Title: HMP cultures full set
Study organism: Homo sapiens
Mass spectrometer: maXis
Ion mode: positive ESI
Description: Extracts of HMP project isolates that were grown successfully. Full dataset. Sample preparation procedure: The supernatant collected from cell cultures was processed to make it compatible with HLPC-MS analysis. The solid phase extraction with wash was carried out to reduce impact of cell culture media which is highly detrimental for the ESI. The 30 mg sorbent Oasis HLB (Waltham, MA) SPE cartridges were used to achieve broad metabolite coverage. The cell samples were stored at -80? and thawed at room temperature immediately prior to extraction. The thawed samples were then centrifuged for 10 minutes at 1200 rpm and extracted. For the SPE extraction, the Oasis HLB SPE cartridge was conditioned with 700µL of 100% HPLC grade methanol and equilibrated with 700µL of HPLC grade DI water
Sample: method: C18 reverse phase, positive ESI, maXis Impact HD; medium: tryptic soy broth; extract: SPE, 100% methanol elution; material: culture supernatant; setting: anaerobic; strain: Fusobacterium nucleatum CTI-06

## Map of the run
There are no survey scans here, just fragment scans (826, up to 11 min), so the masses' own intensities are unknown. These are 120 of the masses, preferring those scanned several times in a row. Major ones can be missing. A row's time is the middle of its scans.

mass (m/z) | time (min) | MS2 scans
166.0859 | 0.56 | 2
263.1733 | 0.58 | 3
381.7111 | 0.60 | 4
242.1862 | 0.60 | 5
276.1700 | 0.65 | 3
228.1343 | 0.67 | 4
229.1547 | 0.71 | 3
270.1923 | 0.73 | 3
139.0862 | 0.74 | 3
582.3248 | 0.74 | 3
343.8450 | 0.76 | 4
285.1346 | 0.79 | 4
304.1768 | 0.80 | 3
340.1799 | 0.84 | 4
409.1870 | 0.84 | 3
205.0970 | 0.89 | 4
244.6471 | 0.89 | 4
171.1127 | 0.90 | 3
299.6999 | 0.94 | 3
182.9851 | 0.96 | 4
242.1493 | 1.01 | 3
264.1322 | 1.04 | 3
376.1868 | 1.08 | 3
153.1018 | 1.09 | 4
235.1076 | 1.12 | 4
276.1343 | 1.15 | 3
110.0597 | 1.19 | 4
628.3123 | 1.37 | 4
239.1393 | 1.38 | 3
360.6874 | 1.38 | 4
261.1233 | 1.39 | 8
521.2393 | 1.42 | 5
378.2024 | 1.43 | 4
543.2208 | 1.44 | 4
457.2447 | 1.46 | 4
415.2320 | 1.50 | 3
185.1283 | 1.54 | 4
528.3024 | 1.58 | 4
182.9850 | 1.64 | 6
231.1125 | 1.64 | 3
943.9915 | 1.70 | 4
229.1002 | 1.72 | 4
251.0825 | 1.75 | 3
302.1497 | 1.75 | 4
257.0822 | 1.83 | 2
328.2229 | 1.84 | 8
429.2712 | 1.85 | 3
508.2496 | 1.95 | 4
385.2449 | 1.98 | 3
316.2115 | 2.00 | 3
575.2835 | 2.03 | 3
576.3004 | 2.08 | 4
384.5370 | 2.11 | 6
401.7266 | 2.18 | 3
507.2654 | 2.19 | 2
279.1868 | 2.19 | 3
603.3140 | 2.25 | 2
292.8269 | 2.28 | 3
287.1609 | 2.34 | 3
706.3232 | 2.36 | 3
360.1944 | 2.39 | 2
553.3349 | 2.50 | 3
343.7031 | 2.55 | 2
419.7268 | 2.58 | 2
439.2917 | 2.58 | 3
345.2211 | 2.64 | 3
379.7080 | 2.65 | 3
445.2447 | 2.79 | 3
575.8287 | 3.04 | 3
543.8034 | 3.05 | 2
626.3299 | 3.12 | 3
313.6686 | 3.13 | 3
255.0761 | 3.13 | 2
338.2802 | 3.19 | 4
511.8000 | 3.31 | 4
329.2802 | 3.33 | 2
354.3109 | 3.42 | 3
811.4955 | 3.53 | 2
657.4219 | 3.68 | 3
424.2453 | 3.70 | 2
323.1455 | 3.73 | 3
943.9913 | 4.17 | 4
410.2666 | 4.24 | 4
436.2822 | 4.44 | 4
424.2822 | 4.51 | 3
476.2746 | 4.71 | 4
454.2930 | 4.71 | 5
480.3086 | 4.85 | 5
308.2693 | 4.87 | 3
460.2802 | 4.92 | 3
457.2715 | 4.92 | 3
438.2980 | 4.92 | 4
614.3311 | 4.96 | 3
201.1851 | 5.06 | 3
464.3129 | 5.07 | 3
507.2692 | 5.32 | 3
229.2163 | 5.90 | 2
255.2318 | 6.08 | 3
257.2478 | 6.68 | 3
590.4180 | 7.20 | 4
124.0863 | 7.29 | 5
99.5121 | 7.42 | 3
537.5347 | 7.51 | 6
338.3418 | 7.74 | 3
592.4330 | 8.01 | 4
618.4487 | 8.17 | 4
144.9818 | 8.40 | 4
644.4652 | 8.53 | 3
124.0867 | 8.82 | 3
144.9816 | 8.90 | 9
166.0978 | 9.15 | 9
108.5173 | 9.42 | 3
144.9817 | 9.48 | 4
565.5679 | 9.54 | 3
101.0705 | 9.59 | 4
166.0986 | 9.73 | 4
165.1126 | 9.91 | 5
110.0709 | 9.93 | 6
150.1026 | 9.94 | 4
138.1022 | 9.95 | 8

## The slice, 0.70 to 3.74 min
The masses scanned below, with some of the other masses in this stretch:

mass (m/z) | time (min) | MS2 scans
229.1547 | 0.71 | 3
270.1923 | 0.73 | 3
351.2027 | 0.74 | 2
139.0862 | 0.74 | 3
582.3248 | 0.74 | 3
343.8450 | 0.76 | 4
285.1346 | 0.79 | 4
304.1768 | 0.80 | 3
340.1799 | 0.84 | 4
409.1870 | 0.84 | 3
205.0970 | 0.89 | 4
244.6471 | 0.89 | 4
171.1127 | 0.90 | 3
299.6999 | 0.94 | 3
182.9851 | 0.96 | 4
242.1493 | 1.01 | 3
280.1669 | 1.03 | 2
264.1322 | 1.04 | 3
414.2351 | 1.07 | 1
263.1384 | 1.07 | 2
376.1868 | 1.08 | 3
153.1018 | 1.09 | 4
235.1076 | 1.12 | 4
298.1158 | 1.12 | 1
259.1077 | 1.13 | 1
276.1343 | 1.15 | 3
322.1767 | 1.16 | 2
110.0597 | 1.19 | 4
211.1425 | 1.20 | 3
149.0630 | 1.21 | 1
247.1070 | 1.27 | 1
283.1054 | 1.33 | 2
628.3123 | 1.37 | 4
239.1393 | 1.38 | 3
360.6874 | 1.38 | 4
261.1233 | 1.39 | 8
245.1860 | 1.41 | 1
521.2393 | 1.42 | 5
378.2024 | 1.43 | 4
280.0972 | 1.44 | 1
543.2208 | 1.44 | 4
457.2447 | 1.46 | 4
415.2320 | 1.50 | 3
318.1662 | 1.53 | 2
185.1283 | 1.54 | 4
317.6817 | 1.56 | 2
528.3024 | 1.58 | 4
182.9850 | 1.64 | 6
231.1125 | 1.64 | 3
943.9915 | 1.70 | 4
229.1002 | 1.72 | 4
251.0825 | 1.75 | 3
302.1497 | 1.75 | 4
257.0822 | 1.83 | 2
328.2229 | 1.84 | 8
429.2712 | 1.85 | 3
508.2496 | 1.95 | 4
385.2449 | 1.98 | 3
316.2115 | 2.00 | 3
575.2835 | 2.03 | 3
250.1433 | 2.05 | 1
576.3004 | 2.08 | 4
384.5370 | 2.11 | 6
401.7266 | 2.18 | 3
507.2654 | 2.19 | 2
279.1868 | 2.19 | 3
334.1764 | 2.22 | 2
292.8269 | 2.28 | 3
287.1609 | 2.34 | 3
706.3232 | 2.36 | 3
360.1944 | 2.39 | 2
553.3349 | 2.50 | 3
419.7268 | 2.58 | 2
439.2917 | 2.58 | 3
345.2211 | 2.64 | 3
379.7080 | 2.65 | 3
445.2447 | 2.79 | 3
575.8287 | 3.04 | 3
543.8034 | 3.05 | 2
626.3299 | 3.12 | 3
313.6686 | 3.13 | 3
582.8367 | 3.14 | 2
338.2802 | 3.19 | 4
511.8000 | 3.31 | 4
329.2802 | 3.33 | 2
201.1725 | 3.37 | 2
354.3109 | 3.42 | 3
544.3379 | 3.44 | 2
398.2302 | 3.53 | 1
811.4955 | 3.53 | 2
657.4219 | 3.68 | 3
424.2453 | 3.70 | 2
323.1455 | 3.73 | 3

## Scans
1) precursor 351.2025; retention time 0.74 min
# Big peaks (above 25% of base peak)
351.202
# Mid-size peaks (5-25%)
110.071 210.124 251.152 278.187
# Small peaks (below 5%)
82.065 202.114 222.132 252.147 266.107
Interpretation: Ion formula probably C17H27N4O4+. Estimated probability 0.57.
Assigned peaks:
82.065 = C5H8N+
110.071 = C5H8N3+
251.152 = C14H21NO3+•
252.147 = C16H18N3+
351.202 = C17H27N4O4+ precursor
Structure candidates for C17H26N4O4 [M+H]+, most likely first:
CCC(C)C1NC(=O)C(Cc2cnc[nH]2)NC(=O)C(C(C)C)OC1=O (in silico) 11%
none of these 89%

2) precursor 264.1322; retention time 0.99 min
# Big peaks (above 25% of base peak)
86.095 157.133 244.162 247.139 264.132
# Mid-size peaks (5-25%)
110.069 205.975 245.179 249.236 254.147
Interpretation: Composition C11H19N3NaO3+; not identified further. Another ion of the same compound would help confirm this.

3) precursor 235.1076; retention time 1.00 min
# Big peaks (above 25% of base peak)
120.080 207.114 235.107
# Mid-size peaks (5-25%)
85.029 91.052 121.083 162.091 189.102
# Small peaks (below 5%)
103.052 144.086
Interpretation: Tentatively CYCLO(-PHE-SER), O=C1NC(Cc2ccccc2)C(=O)NC1CO or a related isomer (C12H14N2O3, [M+H]+). Estimated probability 0.70.
Assigned peaks:
85.029 = C4H5O2+
120.080 = C8H10N+
162.091 = C10H12NO+
189.102 = C11H13N2O+
207.114 = C11H15N2O2+
235.107 = C12H15N2O3+ precursor

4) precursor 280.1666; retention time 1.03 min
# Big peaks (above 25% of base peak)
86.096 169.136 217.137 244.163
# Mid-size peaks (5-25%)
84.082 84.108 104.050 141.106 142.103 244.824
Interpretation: Ion formula probably C14H22N3O3+. This scan alone may not settle the call. Much of the strong signal is not assigned to this ion.

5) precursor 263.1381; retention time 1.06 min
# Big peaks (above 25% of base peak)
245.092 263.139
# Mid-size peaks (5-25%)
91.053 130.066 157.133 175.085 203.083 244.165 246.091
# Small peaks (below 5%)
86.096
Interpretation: Ion formula probably C14H19N2O3+. This scan alone may not settle the call. Much of the strong signal is not assigned to this ion.

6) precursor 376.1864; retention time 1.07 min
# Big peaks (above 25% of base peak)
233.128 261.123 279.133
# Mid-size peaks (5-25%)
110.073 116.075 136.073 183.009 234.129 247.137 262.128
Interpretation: [M+H]+ of C19H25N3O5; probably Pro-Tyr-Pro, O=C(NC(Cc1ccc(O)cc1)C(=O)N1CCCC1C(=O)O)C1CCCN1 or a near isomer. Estimated probability 0.71.
Assigned peaks:
233.128 = C13H17N2O2+
261.123 = C14H17N2O3+
279.133 = C14H19N2O4+

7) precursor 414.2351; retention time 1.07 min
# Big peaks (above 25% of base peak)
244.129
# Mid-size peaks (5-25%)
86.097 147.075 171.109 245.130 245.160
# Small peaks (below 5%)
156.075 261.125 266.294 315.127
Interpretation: Ion formula probably C18H32N5O6+. Estimated probability 0.82.
Assigned peaks:
86.097 = C5H12N+
147.075 = C5H11N2O3+
244.129 = C10H18N3O4+
245.160 = C10H21N4O3+
315.127 = C12H19N4O6+

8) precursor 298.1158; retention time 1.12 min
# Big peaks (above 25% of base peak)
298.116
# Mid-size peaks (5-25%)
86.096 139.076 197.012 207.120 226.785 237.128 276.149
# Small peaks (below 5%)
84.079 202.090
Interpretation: Composition C14H17N3NaO3+; not identified further. Another ion of the same compound would help confirm this.

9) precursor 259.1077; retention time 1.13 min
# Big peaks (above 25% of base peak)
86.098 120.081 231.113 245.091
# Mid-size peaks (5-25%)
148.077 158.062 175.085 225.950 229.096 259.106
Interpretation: Likely formula C14H14N2O3 ([M+H]+, ion C14H15N2O3+). Estimated probability 0.82.
Assigned peaks:
120.081 = C8H10N+
229.096 = C13H13N2O2+
231.113 = C13H15N2O2+
245.091 = C13H13N2O3+
259.106 = C14H15N2O3+ precursor

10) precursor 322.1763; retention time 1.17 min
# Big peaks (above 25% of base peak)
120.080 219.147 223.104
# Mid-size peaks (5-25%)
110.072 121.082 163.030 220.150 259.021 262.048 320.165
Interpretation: Likely formula C16H23N3O4 ([M+H]+, ion C16H24N3O4+). Estimated probability 0.84.
Assigned peaks:
110.072 = C5H8N3+
120.080 = C8H10N+
219.147 = C13H19N2O+
Structure candidates for C16H23N3O4 [M+H]+, most likely first:
Phe-Val-Gly, CC(C)C(NC(=O)C(N)Cc1ccccc1)C(=O)NCC(=O)O 15%
Val-Phe-Gly, CC(C)C(N)C(=O)NC(Cc1ccccc1)C(=O)NCC(=O)O 13%
CCCC(N)C(=O)NC(Cc1ccccc1)C(=O)NCC(=O)O (in silico) 4%
none of these 68%

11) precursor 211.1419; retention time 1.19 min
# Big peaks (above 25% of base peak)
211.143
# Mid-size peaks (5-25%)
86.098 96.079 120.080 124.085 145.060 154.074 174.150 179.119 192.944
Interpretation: Fragments with one fitting formula: 120.080 C8H10N+. No formula scored well. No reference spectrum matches.

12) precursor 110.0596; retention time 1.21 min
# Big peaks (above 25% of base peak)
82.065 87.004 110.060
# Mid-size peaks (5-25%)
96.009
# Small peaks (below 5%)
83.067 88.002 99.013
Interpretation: Ion formula probably C6H8NO+. This scan alone may not settle the call. Estimated probability 0.88.
Assigned peaks:
82.065 = C5H8N+
110.060 = C6H8NO+ precursor

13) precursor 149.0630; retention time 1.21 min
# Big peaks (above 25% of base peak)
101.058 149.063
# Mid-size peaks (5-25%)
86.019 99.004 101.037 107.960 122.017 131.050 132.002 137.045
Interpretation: Likely formula C6H12O2S ([M+H]+, ion C6H13O2S+). Estimated probability 0.81.
Assigned peaks:
101.058 = C5H9O2+
149.063 = C6H13O2S+ precursor
Structure candidates for C6H12O2S [M+H]+, most likely first:
3-methyl-4-methylsulfanylbutanoic acid, CSCC(C)CC(=O)O 11%
CSC(=O)CC(C)CO (in silico) 3%
none of these 86%

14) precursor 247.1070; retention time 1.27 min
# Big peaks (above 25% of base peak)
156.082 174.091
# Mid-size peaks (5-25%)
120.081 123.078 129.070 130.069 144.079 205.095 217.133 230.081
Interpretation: Composition C13H15N2O3+; not identified further.

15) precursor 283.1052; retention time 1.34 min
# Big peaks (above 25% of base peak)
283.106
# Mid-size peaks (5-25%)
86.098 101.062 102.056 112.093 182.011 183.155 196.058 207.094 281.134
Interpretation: Composition C14H16N2NaO3+; not identified further. Another ion of the same compound would help confirm this.

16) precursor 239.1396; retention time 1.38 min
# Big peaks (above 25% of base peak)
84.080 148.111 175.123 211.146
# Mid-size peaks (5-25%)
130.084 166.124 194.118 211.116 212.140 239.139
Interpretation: Ion formula probably C12H19N2O3+. This scan alone may not settle the call.

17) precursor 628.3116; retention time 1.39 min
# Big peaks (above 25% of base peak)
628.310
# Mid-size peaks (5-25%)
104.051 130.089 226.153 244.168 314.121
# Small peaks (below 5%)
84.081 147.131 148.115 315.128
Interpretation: Likely formula C27H45N7O8S ([M+H]+, ion C27H46N7O8S+). This scan alone may not settle the call. Estimated probability 0.90.
Assigned peaks:
84.081 = C5H10N+
148.115 = C7H18NS+
226.153 = C9H18N6O+•
628.310 = C27H46N7O8S+ precursor
Structure candidates for C27H45N7O8S [M+H]+, most likely first:
CSCCC(NC(=O)C(C)NC(=O)C1CCC(=O)N1)C(=O)NC(C)C(=O)N1CCCC1C(=O)NC(CCCCN)C(=O)O (in silico) 18%
none of these 82%

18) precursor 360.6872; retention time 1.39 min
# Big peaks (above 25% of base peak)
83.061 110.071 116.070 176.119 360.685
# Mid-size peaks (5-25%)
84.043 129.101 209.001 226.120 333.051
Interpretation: Fragments with one fitting formula: 116.070 C5H10NO2+, 83.061 C4H7N2+. No formula scored well. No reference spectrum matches.

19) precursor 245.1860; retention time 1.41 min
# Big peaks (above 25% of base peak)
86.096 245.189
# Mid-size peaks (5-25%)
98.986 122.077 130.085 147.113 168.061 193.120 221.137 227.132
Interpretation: Likely formula C12H24N2O3 ([M+H]+, ion C12H25N2O3+). Estimated probability 0.90.
Assigned peaks:
86.096 = C5H12N+
130.085 = C6H12NO2+
147.113 = C6H15N2O2+
Structure candidates for C12H24N2O3 [M+H]+, most likely first:
Leucylleucine, CC(C)CC(N)C(=O)NC(CC(C)C)C(=O)O 7%
H-Leu-Ile-OH, CCC(C)C(NC(=O)C(N)CC(C)C)C(=O)O 4%
none of these 89%

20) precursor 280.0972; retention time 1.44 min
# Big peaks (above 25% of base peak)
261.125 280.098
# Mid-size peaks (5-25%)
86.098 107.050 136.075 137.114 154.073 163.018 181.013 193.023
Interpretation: Fragments with one fitting formula: 107.050 C7H7O+. No formula scored well. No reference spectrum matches.

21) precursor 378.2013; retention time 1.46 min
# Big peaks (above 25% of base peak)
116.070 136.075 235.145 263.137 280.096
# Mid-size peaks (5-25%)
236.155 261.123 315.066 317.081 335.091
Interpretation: [M+H]+ of C19H27N3O5; probably Tyr-Val-Pro, CC(C)C(NC(=O)C(N)Cc1ccc(O)cc1)C(=O)N1CCCC1C(=O)O or a near isomer. Estimated probability 0.74.
Assigned peaks:
116.070 = C5H10NO2+
136.075 = C8H10NO+
235.145 = C13H19N2O2+
236.155 = C18H20+•
261.123 = C14H17N2O3+
263.137 = C14H19N2O3+

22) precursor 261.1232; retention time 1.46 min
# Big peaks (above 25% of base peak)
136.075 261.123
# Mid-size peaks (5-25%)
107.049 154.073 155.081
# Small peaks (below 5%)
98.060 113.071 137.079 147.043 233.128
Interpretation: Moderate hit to cyclo(tyrosyl-prolyl), O=C1C(Cc2ccc(O)cc2)N=C(O)C2CCCN12; C14H16N2O3 as [M+H]+. The formula is firmer than the structure.
Assigned peaks:
98.060 = C5H8NO+
107.049 = C7H7O+
113.071 = C5H9N2O+
136.075 = C8H10NO+
147.043 = C9H7O2+
154.073 = C7H10N2O2+•
155.081 = C7H11N2O2+
233.128 = C13H17N2O2+
261.123 = C14H17N2O3+ precursor

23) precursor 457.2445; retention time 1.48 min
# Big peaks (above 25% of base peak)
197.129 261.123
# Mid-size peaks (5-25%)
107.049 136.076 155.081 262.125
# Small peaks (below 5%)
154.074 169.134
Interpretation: Tentatively Mabetailiamide, CC(C)C1NC(=O)C2CCCN2C(=O)C(Cc2ccc(O)cc2)NC(=O)C2CCCN2C1=O or a related isomer (C24H32N4O5, [M+H]+). Estimated probability 0.60.
Assigned peaks:
107.049 = C7H7O+
136.076 = C8H10NO+
155.081 = C7H11N2O2+
197.129 = C10H17N2O2+
261.123 = C14H17N2O3+

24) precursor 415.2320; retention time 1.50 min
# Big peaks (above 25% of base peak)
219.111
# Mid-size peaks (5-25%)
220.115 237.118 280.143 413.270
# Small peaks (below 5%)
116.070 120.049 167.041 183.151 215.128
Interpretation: Ion formula probably C20H32N4NaO4+. Another ion of the same compound would help confirm this. Estimated probability 0.82.
Assigned peaks:
167.041 = C5H8N2NaO3+
237.118 = C10H18N2NaO3+

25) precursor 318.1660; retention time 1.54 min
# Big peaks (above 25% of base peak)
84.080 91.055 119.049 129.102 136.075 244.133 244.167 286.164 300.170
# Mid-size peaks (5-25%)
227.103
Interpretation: Ion formula probably C13H24N3O6+. This scan alone may not settle the call.

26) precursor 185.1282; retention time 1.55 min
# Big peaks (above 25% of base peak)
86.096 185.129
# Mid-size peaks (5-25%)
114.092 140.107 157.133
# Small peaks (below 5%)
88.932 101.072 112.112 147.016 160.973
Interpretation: Likely formula C9H16N2O2 ([M+H]+, ion C9H17N2O2+). Estimated probability 0.80.
Assigned peaks:
86.096 = C5H12N+
101.072 = C4H9N2O+
112.112 = C7H14N+
114.092 = C6H12NO+
140.107 = C8H14NO+
157.133 = C8H17N2O+
185.129 = C9H17N2O2+ precursor

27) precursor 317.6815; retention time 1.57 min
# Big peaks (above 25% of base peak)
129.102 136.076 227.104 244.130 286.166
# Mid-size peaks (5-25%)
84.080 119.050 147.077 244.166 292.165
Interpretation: Fragments with one fitting formula: 84.080 C5H10N+. No formula scored well. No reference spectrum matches.

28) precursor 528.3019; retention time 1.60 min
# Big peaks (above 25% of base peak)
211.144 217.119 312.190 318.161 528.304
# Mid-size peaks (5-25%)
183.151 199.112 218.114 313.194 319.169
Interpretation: Likely formula C24H41N5O8 ([M+H]+, ion C24H42N5O8+). Estimated probability 0.91. Likely class: Polypeptides. This scan alone may not settle the call.
Assigned peaks:
199.112 = C14H15O+
211.144 = C11H19N2O2+
217.119 = C9H17N2O4+
312.190 = C15H26N3O4+
318.161 = C8H24N5O8+
528.304 = C24H42N5O8+ precursor

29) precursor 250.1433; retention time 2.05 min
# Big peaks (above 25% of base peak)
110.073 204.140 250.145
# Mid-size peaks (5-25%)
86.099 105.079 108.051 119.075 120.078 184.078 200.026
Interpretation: Composition C14H20NO3+; not identified further.

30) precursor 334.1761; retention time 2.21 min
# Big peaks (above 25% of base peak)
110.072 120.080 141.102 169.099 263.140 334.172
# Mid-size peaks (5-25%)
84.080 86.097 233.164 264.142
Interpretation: Likely formula C17H23N3O4 ([M+H]+, ion C17H24N3O4+). Estimated probability 0.95.
Assigned peaks:
84.080 = C5H10N+
86.097 = C5H12N+
110.072 = C5H8N3+
120.080 = C8H10N+
141.102 = C7H13N2O+
233.164 = C14H21N2O+
263.140 = C14H19N2O3+
334.172 = C17H24N3O4+ precursor
Structure candidates for C17H23N3O4 [M+H]+, most likely first:
Ala-Pro-Phe, CC(N)C(=O)N1CCCC1C(=O)NC(Cc1ccccc1)C(=O)O 11%
Ala-Phe-Pro, CC(N)C(=O)NC(Cc1ccccc1)C(=O)N1CCCC1C(=O)O 3%
none of these 86%

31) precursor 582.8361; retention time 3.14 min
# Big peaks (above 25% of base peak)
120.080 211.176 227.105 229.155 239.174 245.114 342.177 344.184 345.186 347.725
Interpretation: Fragments with one fitting formula: 120.080 C8H10N+. No formula scored well. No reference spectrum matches.

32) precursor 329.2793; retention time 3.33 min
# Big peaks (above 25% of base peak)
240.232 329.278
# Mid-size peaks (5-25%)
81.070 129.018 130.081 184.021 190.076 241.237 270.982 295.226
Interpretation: Composition C18H37N2O3+; not identified further. Estimated probability 0.96.
Assigned peaks:
81.070 = C6H9+
240.232 = C15H30NO+
329.278 = C18H37N2O3+ precursor

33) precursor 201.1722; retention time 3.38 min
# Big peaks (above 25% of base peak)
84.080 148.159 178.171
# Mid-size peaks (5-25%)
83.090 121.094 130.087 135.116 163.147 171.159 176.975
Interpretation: Fragments with one fitting formula: 130.087 C6H12NO2+, 84.080 C5H10N+. No formula scored well. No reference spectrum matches.

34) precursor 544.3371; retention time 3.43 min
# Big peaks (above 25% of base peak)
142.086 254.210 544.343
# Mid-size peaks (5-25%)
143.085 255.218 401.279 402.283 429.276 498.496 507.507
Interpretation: Fragments with one fitting formula: 143.085 C11H11+. Ranked ion formulas (unconfirmed): C26H52NNaO7P+, score 0.13; C28H51NO7P+, score 0.11. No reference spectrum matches.

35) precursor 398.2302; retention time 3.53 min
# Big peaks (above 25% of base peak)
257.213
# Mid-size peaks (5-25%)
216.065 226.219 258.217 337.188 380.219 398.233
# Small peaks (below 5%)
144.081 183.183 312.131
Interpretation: [M+H]+ of LPE 12:0, C17H36NO7P (rule-based lipid annotation).
Assigned peaks:
144.081 = C10H10N+
380.219 = C17H35NO6P+
398.233 = C17H37NO7P+ precursor

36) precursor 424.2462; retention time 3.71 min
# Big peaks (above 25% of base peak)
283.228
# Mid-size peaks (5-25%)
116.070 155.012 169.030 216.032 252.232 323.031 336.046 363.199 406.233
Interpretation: [M+H]+ of LPE 14:1, C19H38NO7P (rule-based lipid annotation).
Assigned peaks:
116.070 = C5H10NO2+
252.232 = C16H30NO+
283.228 = C17H31O3+
406.233 = C19H37NO6P+

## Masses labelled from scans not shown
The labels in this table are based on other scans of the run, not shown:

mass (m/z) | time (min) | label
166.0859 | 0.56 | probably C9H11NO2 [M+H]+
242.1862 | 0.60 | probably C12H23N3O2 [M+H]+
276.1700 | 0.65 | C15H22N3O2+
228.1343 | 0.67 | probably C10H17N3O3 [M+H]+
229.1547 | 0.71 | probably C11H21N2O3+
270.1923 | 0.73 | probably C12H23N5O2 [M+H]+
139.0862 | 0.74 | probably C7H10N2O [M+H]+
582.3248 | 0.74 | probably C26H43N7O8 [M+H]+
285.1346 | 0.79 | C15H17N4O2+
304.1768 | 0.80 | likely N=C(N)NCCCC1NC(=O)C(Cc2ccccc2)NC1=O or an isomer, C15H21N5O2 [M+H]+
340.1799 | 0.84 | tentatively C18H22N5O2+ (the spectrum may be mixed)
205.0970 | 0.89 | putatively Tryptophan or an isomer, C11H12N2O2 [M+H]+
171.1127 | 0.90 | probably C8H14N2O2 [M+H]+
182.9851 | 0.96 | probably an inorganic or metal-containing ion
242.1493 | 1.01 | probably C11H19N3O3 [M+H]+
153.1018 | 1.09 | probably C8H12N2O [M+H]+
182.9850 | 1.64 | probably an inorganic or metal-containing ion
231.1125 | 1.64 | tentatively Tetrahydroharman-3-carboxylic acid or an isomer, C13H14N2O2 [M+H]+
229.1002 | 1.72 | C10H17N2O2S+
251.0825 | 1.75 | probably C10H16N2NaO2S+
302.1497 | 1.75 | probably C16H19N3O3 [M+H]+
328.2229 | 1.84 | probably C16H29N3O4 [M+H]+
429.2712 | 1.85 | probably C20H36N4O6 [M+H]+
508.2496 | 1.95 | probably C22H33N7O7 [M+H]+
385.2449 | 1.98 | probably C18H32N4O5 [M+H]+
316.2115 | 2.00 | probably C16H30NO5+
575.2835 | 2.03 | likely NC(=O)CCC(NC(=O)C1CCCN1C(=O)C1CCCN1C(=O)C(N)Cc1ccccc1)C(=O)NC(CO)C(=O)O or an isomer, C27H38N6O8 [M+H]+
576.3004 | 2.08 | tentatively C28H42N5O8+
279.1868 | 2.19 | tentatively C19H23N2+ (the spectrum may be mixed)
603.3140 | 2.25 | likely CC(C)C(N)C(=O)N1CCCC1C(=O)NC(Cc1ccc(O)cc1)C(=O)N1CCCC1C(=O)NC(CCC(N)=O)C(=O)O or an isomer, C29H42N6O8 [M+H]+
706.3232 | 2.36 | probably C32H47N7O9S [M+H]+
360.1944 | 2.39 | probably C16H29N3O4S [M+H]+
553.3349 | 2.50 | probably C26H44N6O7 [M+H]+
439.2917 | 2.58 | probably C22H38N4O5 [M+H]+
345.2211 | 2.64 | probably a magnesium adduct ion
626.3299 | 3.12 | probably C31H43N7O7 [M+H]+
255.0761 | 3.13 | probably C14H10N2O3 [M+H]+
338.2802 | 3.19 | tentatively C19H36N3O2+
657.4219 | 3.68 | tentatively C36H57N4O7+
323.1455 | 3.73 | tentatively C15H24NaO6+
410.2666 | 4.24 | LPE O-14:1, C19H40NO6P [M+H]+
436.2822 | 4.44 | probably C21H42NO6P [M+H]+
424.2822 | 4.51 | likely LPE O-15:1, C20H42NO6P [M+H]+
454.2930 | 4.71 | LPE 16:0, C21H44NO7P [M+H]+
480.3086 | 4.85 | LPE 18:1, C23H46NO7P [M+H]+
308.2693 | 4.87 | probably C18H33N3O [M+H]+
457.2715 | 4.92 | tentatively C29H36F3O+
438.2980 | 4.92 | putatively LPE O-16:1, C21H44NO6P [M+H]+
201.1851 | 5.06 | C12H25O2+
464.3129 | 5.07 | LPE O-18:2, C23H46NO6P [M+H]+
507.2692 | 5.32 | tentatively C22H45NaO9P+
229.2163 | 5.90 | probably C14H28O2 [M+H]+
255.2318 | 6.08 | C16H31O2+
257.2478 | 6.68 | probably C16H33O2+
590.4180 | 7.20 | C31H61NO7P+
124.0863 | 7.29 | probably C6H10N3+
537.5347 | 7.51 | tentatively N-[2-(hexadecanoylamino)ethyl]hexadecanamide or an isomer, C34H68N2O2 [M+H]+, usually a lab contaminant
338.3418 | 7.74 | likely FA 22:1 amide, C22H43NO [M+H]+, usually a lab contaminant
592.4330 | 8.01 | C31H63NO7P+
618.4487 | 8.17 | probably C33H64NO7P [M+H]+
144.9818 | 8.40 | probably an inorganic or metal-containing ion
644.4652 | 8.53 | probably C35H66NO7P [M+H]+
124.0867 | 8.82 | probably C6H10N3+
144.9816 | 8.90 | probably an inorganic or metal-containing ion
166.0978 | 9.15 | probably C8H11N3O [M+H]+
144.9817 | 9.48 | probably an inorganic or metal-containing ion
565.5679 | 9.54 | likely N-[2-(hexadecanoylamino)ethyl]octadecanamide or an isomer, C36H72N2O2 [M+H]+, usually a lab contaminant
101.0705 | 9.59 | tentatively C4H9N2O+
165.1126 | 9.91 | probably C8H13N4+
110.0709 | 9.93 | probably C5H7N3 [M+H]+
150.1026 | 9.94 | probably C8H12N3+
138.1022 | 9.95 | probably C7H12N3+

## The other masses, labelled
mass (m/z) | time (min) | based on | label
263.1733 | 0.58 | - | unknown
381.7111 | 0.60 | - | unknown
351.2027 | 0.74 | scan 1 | tentatively C17H27N4O4+
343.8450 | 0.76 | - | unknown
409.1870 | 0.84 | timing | probably [2M+H]+ of the molecule that gives 205.0970 (putatively Tryptophan or an isomer)
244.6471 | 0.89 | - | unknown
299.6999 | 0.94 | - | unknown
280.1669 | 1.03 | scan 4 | tentatively C14H22N3O3+ (the spectrum may be mixed)
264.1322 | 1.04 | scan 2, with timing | probably [M+Na]+ of the molecule that gives 242.1493 (C11H19N3O3)
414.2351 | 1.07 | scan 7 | tentatively C18H32N5O6+
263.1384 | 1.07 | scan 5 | tentatively C14H19N2O3+ (the spectrum may be mixed)
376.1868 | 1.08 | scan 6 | likely Pro-Tyr-Pro or an isomer, C19H25N3O5 [M+H]+
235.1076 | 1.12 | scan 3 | tentatively CYCLO(-PHE-SER) or an isomer, C12H14N2O3 [M+H]+
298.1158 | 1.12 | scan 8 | probably C14H17N3NaO3+
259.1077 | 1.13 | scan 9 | probably C14H14N2O3 [M+H]+
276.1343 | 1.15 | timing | probably [M+NH4]+ of the molecule that gives 259.1077 (C14H14N2O3)
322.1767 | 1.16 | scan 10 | probably C16H23N3O4 [M+H]+
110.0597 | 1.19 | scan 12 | tentatively C6H8NO+
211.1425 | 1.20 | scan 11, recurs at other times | unknown (perhaps background, or a peak's tail)
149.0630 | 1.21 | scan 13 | probably C6H12O2S [M+H]+
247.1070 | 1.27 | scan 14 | probably C13H15N2O3+
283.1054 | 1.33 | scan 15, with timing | probably [M+Na]+ of the molecule that gives 261.1233 (tentatively cyclo(tyrosyl-prolyl) or an isomer)
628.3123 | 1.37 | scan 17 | probably C27H45N7O8S [M+H]+
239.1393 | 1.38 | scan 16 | tentatively C12H19N2O3+
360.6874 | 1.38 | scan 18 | unknown
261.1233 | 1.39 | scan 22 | tentatively cyclo(tyrosyl-prolyl) or an isomer, C14H16N2O3 [M+H]+
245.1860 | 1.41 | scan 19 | probably C12H24N2O3 [M+H]+
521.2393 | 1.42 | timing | probably [2M+H]+ of the molecule that gives 261.1233 (tentatively cyclo(tyrosyl-prolyl) or an isomer)
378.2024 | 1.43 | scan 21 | likely Tyr-Val-Pro or an isomer, C19H27N3O5 [M+H]+
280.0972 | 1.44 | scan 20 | unknown
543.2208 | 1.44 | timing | probably [2M+Na]+ of the molecule that gives 261.1233 (tentatively cyclo(tyrosyl-prolyl) or an isomer)
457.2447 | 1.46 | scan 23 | tentatively Mabetailiamide or an isomer, C24H32N4O5 [M+H]+
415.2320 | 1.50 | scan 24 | tentatively C20H32N4NaO4+
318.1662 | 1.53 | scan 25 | tentatively C13H24N3O6+
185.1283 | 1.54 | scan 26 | probably C9H16N2O2 [M+H]+
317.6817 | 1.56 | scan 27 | unknown
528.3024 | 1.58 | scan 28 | probably C24H41N5O8 [M+H]+
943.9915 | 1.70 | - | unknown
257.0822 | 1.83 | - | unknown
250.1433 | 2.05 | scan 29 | probably C14H20NO3+
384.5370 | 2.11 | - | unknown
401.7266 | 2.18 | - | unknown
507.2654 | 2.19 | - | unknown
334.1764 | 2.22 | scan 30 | probably C17H23N3O4 [M+H]+
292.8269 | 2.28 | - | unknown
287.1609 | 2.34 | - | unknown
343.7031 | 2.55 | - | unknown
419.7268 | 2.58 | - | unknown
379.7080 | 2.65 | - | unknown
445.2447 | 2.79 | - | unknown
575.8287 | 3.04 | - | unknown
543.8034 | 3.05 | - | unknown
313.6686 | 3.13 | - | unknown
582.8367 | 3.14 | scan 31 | unknown
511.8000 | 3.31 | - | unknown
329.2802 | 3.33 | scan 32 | C18H37N2O3+
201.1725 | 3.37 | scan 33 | unknown
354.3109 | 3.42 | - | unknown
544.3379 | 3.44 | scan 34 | unknown
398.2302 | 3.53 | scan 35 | LPE 12:0, C17H36NO7P [M+H]+
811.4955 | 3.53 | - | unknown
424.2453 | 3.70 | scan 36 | LPE 14:1, C19H38NO7P [M+H]+
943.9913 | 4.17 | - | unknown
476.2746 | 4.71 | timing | probably [M+Na]+ of the molecule that gives 454.2930 (LPE 16:0)
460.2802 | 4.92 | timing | probably [M+Na]+ of the molecule that gives 438.2980 (putatively LPE O-16:1)
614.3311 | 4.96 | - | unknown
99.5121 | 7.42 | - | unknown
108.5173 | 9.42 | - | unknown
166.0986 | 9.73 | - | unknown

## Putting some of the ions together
- At 0.89 min, 2 masses probably come from one molecule, putatively Tryptophan or an isomer (C11H12N2O2): 205.0970 [M+H]+ and 409.1870 [2M+H]+.
- At 1.01 min, 2 masses probably come from one molecule, C11H19N3O3: 242.1493 [M+H]+ and 264.1322 [M+Na]+.
- At 1.13 min, 2 masses probably come from one molecule, C14H14N2O3: 259.1077 [M+H]+ and 276.1343 [M+NH4]+.
- At 1.39 min, 4 masses probably come from one molecule, tentatively cyclo(tyrosyl-prolyl) or an isomer (C14H16N2O3): 261.1233 [M+H]+, 283.1054 [M+Na]+, 521.2393 [2M+H]+ and 543.2208 [2M+Na]+.
- At 4.71 min, 2 masses probably come from one molecule, LPE 16:0 (C21H44NO7P): 454.2930 [M+H]+ and 476.2746 [M+Na]+.
- At 4.92 min, 2 masses probably come from one molecule, putatively LPE O-16:1 (C21H44NO6P): 438.2980 [M+H]+ and 460.2802 [M+Na]+.